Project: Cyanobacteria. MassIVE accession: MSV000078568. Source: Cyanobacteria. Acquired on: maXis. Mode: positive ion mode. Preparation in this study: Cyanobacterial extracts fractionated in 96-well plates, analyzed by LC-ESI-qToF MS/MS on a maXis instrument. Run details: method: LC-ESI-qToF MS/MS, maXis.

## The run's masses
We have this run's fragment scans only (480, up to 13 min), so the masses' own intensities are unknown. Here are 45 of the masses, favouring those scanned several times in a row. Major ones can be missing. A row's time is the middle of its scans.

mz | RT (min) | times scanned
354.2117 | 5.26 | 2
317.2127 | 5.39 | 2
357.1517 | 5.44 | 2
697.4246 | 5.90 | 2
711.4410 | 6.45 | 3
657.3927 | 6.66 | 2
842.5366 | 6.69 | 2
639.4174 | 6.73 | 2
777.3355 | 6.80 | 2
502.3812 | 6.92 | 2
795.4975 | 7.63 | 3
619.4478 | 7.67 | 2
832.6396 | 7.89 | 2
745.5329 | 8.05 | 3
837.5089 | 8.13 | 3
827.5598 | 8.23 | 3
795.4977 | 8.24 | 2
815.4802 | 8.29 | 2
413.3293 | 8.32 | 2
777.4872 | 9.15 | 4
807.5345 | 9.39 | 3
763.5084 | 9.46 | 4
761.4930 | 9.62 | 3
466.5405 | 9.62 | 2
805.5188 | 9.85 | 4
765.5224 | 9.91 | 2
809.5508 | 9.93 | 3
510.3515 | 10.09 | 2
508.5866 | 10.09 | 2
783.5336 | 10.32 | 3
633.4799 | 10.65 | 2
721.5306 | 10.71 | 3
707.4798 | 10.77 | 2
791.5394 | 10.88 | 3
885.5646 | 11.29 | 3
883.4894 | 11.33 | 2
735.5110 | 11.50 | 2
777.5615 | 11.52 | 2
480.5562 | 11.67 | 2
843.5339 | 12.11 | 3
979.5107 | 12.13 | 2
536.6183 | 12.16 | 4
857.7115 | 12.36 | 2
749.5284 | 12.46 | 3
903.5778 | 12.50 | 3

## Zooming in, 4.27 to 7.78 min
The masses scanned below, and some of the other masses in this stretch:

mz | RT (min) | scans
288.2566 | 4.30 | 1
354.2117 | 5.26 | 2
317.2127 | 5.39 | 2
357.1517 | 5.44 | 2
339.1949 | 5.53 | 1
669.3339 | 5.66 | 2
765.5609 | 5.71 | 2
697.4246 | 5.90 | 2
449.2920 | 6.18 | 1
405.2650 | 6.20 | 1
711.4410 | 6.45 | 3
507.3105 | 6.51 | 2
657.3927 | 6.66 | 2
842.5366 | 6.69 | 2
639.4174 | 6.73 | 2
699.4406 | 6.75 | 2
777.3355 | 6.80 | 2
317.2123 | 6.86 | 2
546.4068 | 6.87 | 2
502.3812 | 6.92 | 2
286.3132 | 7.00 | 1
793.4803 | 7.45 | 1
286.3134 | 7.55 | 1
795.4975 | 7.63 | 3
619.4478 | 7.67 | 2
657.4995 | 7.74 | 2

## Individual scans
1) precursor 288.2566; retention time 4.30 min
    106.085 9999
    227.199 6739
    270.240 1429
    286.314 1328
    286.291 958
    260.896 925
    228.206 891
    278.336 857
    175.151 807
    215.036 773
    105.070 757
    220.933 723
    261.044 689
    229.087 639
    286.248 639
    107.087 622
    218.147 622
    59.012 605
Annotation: Tentatively Lauryl diethanolamide, CCCCCCCCCCCC(=O)N(CCO)CCO or a related isomer (C16H33NO3, [M+H]+). Confidence 0.55.
Candidates for C16H33NO3 [M+H]+, with the chance of each:
Lauryl diethanolamide, CCCCCCCCCCCC(=O)N(CCO)CCO: 0.33
not listed: 0.67
Annotated peaks:
59.012 C2H3O2+
105.070 C8H9+
106.085 C4H12NO2+
227.199 C14H27O2+ loss of C2H7NO
270.240 C16H32NO2+ loss of H2O

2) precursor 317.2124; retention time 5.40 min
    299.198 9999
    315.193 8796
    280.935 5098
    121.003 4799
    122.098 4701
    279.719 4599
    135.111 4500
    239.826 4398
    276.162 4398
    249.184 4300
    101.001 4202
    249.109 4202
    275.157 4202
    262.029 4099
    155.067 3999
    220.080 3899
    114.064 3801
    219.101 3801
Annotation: Ion formula probably C20H29O3+. This scan alone may not settle the call.

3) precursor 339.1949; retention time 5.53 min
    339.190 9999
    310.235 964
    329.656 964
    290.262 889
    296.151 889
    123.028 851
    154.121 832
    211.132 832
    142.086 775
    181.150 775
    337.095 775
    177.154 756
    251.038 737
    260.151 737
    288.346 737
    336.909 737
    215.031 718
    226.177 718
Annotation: Composition C20H28NaO3+; not identified further. This ion alone may not settle the call.

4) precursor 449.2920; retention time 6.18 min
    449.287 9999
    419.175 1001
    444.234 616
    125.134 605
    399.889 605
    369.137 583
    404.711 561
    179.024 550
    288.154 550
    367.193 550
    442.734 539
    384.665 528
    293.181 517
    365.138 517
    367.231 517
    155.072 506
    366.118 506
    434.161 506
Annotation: Ion formula probably C24H42NaO6+. This ion alone may not settle the call.

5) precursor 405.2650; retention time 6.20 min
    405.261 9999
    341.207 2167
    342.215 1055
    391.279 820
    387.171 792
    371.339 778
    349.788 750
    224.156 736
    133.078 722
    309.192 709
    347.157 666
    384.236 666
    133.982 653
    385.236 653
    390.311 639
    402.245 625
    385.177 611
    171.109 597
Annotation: Ion formula probably C24H37O5+. This scan alone may not settle the call.

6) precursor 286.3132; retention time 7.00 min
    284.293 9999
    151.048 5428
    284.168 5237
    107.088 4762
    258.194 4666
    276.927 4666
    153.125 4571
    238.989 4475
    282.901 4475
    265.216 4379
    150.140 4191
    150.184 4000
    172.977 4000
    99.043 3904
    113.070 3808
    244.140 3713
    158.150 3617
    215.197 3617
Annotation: Ion formula probably C18H40NO+. This scan alone may not settle the call.

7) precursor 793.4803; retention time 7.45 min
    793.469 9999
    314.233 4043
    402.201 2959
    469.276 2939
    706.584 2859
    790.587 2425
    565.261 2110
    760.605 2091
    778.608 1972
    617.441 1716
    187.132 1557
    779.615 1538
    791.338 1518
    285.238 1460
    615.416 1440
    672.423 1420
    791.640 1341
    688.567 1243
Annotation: Ion formula probably C44H65N4O9+. This ion alone may not settle the call. Confidence 0.51.
Annotated peaks:
187.132 C10H19O3+
314.233 C17H32NO4+
402.201 C21H28N3O5+
565.261 C30H37N4O7+
793.469 precursor

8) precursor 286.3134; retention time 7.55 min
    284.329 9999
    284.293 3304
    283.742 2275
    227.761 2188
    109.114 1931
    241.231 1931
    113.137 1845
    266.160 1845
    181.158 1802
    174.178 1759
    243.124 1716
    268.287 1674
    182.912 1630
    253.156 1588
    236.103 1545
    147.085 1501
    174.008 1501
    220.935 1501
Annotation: Ion formula probably C18H40NO+. This scan alone may not settle the call.

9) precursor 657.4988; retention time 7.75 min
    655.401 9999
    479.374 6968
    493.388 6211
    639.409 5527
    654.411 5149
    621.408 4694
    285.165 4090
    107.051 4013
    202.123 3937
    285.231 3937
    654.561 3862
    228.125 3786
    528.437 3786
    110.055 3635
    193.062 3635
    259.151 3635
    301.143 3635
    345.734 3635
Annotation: Ion formula probably C35H70NaO9+. This ion alone may not settle the call.

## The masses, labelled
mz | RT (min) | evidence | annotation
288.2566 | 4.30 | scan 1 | tentatively Lauryl diethanolamide or an isomer, C16H33NO3 [M+H]+, usually a lab contaminant
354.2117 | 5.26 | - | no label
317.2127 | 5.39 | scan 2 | tentatively C20H29O3+
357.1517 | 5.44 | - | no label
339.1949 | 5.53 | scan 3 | probably C20H28NaO3+
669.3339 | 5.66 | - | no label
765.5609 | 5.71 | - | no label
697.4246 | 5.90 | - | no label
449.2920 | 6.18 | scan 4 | tentatively C24H42NaO6+
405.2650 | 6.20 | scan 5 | tentatively C24H37O5+
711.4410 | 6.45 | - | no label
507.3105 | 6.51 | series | likely an ethoxylated polymer, one of a series 44.026 Da apart in neutral mass
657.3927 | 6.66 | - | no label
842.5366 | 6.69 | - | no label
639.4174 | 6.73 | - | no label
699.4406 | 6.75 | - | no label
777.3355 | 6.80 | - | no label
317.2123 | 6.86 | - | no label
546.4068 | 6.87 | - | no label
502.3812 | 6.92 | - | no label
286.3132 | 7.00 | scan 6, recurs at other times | tentatively C18H40NO+ (perhaps background, or a peak's tail)
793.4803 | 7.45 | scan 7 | tentatively C44H65N4O9+
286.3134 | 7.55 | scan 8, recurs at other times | tentatively C18H40NO+ (perhaps background, or a peak's tail)
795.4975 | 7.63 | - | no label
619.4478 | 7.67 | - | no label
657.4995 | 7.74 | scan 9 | tentatively C35H70NaO9+